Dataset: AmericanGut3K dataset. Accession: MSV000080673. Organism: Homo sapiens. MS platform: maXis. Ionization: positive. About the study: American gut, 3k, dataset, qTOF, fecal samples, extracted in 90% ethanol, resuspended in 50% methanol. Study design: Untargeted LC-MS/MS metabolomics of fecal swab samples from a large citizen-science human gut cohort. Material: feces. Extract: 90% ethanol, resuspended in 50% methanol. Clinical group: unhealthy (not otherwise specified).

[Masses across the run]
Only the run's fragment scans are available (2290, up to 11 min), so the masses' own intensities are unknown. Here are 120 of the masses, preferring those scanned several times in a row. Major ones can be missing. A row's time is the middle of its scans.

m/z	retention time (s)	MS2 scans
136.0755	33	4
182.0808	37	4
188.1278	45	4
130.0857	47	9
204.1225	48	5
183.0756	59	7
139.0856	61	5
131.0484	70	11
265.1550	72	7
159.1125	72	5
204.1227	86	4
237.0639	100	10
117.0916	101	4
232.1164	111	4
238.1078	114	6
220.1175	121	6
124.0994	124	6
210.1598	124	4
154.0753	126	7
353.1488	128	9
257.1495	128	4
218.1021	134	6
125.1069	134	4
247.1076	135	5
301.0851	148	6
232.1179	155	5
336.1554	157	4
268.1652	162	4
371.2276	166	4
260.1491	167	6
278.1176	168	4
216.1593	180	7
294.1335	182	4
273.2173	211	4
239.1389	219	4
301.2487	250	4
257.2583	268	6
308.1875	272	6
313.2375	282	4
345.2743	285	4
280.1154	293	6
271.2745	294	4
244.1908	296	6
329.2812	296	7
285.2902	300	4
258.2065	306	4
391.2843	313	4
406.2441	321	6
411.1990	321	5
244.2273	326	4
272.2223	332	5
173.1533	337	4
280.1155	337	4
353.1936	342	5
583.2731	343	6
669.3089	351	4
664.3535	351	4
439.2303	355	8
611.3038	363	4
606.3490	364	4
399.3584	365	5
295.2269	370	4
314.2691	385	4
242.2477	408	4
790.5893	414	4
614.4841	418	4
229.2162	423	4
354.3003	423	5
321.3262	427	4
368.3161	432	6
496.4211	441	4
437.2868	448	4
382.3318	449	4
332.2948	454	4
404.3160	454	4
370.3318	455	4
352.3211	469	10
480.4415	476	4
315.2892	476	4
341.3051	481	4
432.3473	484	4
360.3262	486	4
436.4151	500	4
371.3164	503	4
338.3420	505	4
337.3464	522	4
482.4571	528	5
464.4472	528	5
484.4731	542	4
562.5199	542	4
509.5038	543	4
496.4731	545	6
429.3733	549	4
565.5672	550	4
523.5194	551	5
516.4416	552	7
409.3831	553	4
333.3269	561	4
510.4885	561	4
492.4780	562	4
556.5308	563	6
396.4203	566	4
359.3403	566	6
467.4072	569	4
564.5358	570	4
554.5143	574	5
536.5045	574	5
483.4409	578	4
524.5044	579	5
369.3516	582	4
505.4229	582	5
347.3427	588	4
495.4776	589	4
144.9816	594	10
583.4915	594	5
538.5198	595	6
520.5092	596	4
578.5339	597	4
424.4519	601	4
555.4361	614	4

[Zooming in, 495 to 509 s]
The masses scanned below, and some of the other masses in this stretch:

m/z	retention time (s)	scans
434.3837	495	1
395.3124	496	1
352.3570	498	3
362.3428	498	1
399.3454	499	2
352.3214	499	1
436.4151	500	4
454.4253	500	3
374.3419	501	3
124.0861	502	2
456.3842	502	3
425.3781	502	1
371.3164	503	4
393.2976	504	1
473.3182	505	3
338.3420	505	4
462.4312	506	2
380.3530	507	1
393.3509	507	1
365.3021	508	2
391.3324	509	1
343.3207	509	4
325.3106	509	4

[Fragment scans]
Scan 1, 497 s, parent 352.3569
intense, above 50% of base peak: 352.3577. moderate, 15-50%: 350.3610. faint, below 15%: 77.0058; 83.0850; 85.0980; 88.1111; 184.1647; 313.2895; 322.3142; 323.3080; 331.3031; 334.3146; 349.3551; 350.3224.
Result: Ion formula probably C23H46NO+. This scan alone may not settle the call.

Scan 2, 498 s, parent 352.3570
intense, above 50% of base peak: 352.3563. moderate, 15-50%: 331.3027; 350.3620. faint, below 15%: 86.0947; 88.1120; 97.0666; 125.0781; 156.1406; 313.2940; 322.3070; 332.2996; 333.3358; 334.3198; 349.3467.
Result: Ion formula probably C23H46NO+. This scan alone may not settle the call.

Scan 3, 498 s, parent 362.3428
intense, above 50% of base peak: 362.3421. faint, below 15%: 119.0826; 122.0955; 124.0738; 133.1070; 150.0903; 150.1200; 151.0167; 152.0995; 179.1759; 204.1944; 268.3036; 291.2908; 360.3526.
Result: Ion formula probably C24H44NO+. This scan alone may not settle the call.

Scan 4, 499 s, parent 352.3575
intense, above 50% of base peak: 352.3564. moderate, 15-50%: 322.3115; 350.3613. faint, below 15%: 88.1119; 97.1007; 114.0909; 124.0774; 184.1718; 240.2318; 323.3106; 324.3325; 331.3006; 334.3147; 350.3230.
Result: Ion formula probably C23H46NO+. This scan alone may not settle the call.

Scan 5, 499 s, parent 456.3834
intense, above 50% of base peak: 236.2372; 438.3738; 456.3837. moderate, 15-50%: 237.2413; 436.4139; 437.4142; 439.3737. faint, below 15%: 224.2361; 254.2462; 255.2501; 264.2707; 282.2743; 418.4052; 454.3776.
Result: Ion formula probably C30H50NO2+.

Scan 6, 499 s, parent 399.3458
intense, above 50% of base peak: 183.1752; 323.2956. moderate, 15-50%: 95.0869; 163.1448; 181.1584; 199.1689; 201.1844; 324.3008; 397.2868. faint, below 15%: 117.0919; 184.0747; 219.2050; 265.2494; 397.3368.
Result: Ion formula probably C24H47O4+.

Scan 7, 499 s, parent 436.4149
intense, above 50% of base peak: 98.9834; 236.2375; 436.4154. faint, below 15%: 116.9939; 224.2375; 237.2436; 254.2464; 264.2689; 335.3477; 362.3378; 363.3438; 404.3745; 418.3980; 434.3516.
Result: Ion formula probably C28H54NO2+.
Fragment ions:
436.4154 C28H54NO2+ precursor
254.2464 C16H32NO+
236.2375 C16H30N+
224.2375 C15H30N+

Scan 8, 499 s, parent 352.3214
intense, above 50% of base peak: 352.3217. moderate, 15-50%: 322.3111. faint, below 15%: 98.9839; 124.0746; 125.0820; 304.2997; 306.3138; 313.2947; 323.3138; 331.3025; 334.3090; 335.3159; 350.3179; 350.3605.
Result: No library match. Formula: undetermined. Neutral losses: H2O to 334.3090. By mass alone: 125.0820 C5H9N4+.

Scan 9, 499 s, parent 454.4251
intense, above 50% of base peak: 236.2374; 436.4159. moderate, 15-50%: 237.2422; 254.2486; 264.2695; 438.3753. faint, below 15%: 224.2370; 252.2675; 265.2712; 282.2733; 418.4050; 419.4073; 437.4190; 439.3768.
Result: Ion C28H56NO3+, likely [M+H]+ of C28H55NO3; structure open.

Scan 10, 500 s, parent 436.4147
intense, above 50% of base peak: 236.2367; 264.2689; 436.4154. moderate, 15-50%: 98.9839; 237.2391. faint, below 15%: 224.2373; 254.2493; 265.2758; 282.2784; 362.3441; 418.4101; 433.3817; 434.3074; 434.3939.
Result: Elutes with scan 9, and the two masses fit one molecule, C28H55NO3, as [M+H]+ there and [M+H-H2O]+ here. That would make the ion C28H54NO2+.

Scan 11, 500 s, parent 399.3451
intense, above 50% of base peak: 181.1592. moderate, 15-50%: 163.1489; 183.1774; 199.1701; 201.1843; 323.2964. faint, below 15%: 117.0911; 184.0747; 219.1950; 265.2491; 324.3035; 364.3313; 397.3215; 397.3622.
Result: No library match. Formula: undetermined. By mass alone: 117.0911 C6H13O2+.

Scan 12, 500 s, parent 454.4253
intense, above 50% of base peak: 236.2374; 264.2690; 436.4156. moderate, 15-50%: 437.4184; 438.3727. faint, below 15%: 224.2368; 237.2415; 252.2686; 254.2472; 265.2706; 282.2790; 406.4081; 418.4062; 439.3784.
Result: Level 3: Cer 28:1;O2 | C28H55NO3 | [M+H]+.
Fragment ions:
282.2790 C18H36NO+
254.2472 C16H32NO+
252.2686 C17H34N+
236.2374 C16H30N+
224.2368 C15H30N+

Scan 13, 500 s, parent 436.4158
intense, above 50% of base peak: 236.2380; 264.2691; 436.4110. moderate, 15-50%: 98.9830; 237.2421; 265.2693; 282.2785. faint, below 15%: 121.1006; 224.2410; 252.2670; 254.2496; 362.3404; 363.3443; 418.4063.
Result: Comes out with scan 12, and together they fit one molecule, C28H55NO3, as [M+H]+ there and [M+H-H2O]+ here. So this ion is probably C28H54NO2+.

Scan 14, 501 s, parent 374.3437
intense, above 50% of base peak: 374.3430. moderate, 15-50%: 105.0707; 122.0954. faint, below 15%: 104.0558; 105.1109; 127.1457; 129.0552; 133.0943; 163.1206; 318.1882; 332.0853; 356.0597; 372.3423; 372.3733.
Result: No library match. Formula: undetermined. By mass alone: 122.0954 C8H12N+.

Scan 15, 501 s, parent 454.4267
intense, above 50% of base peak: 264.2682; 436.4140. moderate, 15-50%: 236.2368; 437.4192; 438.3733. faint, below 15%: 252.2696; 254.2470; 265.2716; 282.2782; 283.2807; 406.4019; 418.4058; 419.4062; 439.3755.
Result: Fragments are those of a ceramide. Mass fits Cer 28:1;O2, C28H55NO3, as [M+H]+. Sum composition; the individual chains are not resolved.
Fragment ions:
436.4140 C28H54NO2+ (H2O lost)
282.2782 C18H36NO+
264.2682 C18H34N+
254.2470 C16H32NO+
236.2368 C16H30N+

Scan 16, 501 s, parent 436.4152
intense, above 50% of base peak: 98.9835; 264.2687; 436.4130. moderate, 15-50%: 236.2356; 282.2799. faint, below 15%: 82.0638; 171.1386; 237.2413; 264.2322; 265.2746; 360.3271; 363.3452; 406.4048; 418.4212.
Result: Elutes with scan 12, and the two masses fit one molecule, C28H55NO3, as [M+H]+ there and [M+H-H2O]+ here. So this ion is probably C28H54NO2+.

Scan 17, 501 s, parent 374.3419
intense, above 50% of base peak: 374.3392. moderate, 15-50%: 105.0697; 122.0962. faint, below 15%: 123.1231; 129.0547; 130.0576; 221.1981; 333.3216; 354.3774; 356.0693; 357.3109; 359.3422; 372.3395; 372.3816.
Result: Composition C25H44NO+; not identified further.

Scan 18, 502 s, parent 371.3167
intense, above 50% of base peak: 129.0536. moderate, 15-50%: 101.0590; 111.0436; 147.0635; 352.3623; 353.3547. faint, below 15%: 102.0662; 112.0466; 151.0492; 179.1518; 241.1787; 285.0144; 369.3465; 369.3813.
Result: Ion formula probably C22H43O4+.
Fragment ions:
241.1787 C14H25O3+
129.0536 C6H9O3+
111.0436 C6H7O2+
101.0590 C5H9O2+

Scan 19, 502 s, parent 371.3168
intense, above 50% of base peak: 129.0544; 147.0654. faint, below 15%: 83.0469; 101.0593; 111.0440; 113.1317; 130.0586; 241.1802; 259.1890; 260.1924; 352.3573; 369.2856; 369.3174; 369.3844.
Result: [M+H]+ of Di(2-ethylhexyl) adipate (C22H42O4); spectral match. CCCCC(CC)COC(=O)CCCCC(=O)OCC(CC)CCCC.
Fragment ions:
259.1890 C14H27O4+ (piece *OC(=O)CCCCC(=O)OCC(CC)CCCC)
147.0654 C6H11O4+
129.0544 C6H9O3+
111.0440 C6H7O2+
101.0593 C5H9O2+

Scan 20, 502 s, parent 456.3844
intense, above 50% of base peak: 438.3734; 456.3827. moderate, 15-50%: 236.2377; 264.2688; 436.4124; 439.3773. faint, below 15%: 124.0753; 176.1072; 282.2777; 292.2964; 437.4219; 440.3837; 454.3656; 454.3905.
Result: Ion formula probably C30H50NO2+.

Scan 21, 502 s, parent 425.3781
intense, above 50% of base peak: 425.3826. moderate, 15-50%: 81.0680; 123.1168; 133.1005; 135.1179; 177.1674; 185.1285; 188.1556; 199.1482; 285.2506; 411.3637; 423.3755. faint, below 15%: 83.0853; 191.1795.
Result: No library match. Formula: undetermined. By mass alone: 133.1005 C10H13+, 123.1168 C9H15+, 83.0853 C6H11+.

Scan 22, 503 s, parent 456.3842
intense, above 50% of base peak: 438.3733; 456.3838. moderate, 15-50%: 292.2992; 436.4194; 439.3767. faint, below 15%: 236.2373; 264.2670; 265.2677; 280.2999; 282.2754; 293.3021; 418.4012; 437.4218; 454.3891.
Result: Ion formula probably C30H50NO2+.
Fragment ions:
456.3838 C30H50NO2+ precursor
438.3733 C30H48NO+ (H2O lost)
292.2992 C20H38N+
280.2999 C19H38N+
264.2670 C18H34N+
236.2373 C16H30N+
Possible structures for C30H49NO2 [M+H]+ (probability):
0.14 CCC=CCC=CCC=CCCCCCCCCCCCCCCC(=O)c1ccc(CO)[nH]1 (in silico)
0.86 other

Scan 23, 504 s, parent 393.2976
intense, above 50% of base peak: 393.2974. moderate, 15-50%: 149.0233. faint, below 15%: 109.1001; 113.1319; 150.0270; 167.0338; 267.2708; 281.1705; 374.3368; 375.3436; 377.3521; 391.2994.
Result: Elutes with scan 19, and the two masses fit one molecule, C22H42O4, as [M+H]+ there and [M+Na]+ here. That would make the ion C22H42NaO4+.

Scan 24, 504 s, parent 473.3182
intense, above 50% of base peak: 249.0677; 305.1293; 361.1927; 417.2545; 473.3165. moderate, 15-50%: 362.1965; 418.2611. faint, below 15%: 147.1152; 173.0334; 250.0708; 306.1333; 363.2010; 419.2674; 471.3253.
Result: Ion C29H46O3P+, likely [M+H]+ of C29H45O3P; structure open. Class: Benzene and substituted derivatives.
Fragment ions:
473.3165 C29H46O3P+ precursor
418.2611 C25H39O3P+•
417.2545 C25H38O3P+ (C4H8 lost)
361.1927 C21H30O3P+
305.1293 C17H22O3P+
249.0677 C13H14O3P+
Possible structures for C29H45O3P [M+H]+ (probability):
0.25 CC(C)(C)c1ccc(OP(C)(=O)Oc2ccc(C(C)(C)C)cc2C(C)(C)C)c(C(C)(C)C)c1
0.14 bis(2,4-ditert-butylphenyl) methyl phosphite, COP(Oc1ccc(C(C)(C)C)cc1C(C)(C)C)Oc1ccc(C(C)(C)C)cc1C(C)(C)C
0.11 Cc1cc(C(C)(C)C)c(OP(O)Oc2ccc(C(C)(C)C)cc2C(C)(C)C)c(C(C)(C)C)c1
0.50 other

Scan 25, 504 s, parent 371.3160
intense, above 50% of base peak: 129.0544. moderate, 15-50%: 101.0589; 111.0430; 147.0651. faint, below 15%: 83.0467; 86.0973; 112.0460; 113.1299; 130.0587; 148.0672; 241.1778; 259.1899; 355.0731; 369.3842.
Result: [M+H]+ of C22H42O4, probably Di(2-ethylhexyl) adipate, CCCCC(CC)COC(=O)CCCCC(=O)OCC(CC)CCCC. Class: Fatty Acyls.
Fragment ions:
259.1899 C14H27O4+ (piece *OC(=O)CCCCC(=O)OCC(CC)CCCC)
147.0651 C6H11O4+
129.0544 C6H9O3+
111.0430 C6H7O2+
101.0589 C5H9O2+
Possible structures for C22H42O4 [M+H]+ (probability):
0.71 Di(2-ethylhexyl) adipate, CCCCC(CC)COC(=O)CCCCC(=O)OCC(CC)CCCC
0.05 bis(2,2,4-trimethylpentyl) hexanedioate, CC(C)CC(C)(C)COC(=O)CCCCC(=O)OCC(C)(C)CC(C)C
0.04 Dioctyl adipate, CCCCCCCCOC(=O)CCCCC(=O)OCCCCCCCC
0.20 other

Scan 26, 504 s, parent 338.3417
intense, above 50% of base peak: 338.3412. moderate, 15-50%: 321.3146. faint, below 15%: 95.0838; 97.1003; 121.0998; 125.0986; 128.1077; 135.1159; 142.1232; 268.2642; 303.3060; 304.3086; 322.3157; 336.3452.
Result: Probably FA 22:1 amide, C22H43NO, as [M+H]+.

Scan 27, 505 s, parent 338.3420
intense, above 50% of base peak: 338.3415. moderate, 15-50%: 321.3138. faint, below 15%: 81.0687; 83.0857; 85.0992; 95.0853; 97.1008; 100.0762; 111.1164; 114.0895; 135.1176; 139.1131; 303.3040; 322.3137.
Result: A weak lead: FA 22:1 amide, C22H43NO, [M+H]+. This scan alone may not settle the call.
Fragment ions:
338.3415 C22H44NO+ precursor
321.3138 C22H41O+ (NH3 lost)
303.3040 C22H39+ (H2O + NH3 lost)
111.1164 C8H15+
100.0762 C5H10NO+
97.1008 C7H13+
95.0853 C7H11+
83.0857 C6H11+
81.0687 C6H9+

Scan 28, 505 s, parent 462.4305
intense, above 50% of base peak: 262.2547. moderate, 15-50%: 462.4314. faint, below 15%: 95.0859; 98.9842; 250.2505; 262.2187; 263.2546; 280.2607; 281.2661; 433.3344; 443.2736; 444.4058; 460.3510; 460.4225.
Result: Ion formula probably C30H56NO2+. This ion alone may not settle the call.

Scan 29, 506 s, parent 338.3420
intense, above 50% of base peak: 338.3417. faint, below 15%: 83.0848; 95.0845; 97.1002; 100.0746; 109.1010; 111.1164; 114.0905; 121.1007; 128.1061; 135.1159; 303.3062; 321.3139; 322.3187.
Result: A weak lead: FA 22:1 amide, C22H43NO, [M+H]+.
Fragment ions:
338.3417 C22H44NO+ precursor
321.3139 C22H41O+ (NH3 lost)
135.1159 C10H15+
128.1061 C7H14NO+
121.1007 C9H13+
114.0905 C6H12NO+
111.1164 C8H15+
109.1010 C8H13+
100.0746 C5H10NO+
97.1002 C7H13+
95.0845 C7H11+
83.0848 C6H11+

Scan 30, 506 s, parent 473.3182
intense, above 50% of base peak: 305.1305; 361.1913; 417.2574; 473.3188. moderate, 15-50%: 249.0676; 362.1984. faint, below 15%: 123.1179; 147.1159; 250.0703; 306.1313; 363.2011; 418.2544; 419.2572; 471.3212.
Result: Ion C29H46O3P+, likely [M+H]+ of C29H45O3P; structure open. Class: Benzene and substituted derivatives.
Fragment ions:
473.3188 C29H46O3P+ precursor
362.1984 C21H31O3P+•
361.1913 C21H30O3P+
249.0676 C13H14O3P+
147.1159 C11H15+
Possible structures for C29H45O3P [M+H]+ (probability):
0.25 CC(C)(C)c1ccc(OP(C)(=O)Oc2ccc(C(C)(C)C)cc2C(C)(C)C)c(C(C)(C)C)c1
0.14 bis(2,4-ditert-butylphenyl) methyl phosphite, COP(Oc1ccc(C(C)(C)C)cc1C(C)(C)C)Oc1ccc(C(C)(C)C)cc1C(C)(C)C
0.11 Cc1cc(C(C)(C)C)c(OP(O)Oc2ccc(C(C)(C)C)cc2C(C)(C)C)c(C(C)(C)C)c1
0.50 other

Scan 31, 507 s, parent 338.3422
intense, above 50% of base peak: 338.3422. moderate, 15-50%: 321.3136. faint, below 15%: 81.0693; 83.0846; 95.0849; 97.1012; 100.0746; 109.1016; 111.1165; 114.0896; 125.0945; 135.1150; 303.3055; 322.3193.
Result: A weak lead: FA 22:1 amide, C22H43NO, [M+H]+. This scan alone may not settle the call.
Fragment ions:
338.3422 C22H44NO+ precursor
321.3136 C22H41O+ (NH3 lost)
111.1165 C8H15+
109.1016 C8H13+
100.0746 C5H10NO+
97.1012 C7H13+
95.0849 C7H11+
83.0846 C6H11+
81.0693 C6H9+

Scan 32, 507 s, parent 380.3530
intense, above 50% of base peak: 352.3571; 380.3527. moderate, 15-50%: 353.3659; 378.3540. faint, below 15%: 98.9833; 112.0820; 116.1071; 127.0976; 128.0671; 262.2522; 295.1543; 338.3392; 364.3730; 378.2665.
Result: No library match. Ranked ion formulas (unconfirmed): C24H46NO2+, score 0.54. The first would be C24H45NO2 as [M+H]+. Assuming C24H46NO2+: fragment formulas: 352.3571 C23H46NO+, 116.1071 C6H14NO+. Neutral losses: CO to 352.3571.

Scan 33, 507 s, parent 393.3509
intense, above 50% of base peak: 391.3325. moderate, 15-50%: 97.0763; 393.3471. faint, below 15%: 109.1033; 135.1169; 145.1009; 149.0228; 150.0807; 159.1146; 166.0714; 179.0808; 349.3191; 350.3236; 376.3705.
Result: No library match. Formula: undetermined. By mass alone: 135.1169 C10H15+, 97.0763 C5H9N2+.

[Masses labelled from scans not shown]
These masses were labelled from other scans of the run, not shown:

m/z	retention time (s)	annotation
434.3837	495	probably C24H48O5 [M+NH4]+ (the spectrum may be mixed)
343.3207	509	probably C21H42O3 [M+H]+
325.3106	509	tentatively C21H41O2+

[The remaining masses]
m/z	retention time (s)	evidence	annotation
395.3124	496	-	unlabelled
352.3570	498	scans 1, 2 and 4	tentatively C23H46NO+
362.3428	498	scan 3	tentatively C24H44NO+
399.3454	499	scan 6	tentatively C24H47O4+
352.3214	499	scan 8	unlabelled
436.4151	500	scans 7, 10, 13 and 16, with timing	probably [M+H-H2O]+ of the molecule that gives 454.4253 (Cer 28:1;O2)
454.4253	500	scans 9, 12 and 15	Cer 28:1;O2, C28H55NO3 [M+H]+
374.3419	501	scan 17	probably C25H44NO+
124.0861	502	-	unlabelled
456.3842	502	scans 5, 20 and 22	tentatively C30H50NO2+
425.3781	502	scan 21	unlabelled
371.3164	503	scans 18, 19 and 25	putatively Di(2-ethylhexyl) adipate, C22H42O4 [M+H]+, usually a lab contaminant
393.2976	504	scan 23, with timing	probably [M+Na]+ of the molecule that gives 371.3164 (putatively Di(2-ethylhexyl) adipate), usually a lab contaminant
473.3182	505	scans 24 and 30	probably C29H45O3P [M+H]+
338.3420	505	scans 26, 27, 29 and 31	likely FA 22:1 amide, C22H43NO [M+H]+, usually a lab contaminant
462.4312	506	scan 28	tentatively C30H56NO2+
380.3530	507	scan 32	unlabelled
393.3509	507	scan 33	unlabelled
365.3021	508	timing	probably [M+Na]+ of the molecule that gives 343.3207 (C21H42O3)
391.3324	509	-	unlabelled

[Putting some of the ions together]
- At 500 s, 2 masses probably come from one molecule, Cer 28:1;O2 (C28H55NO3): 454.4253 [M+H]+ and 436.4151 [M+H-H2O]+.
- At 503 s, 2 masses probably come from one molecule, putatively Di(2-ethylhexyl) adipate (C22H42O4), usually a lab contaminant: 371.3164 [M+H]+ and 393.2976 [M+Na]+.
- At 509 s, 2 masses probably come from one molecule, C21H42O3: 343.3207 [M+H]+ and 365.3021 [M+Na]+.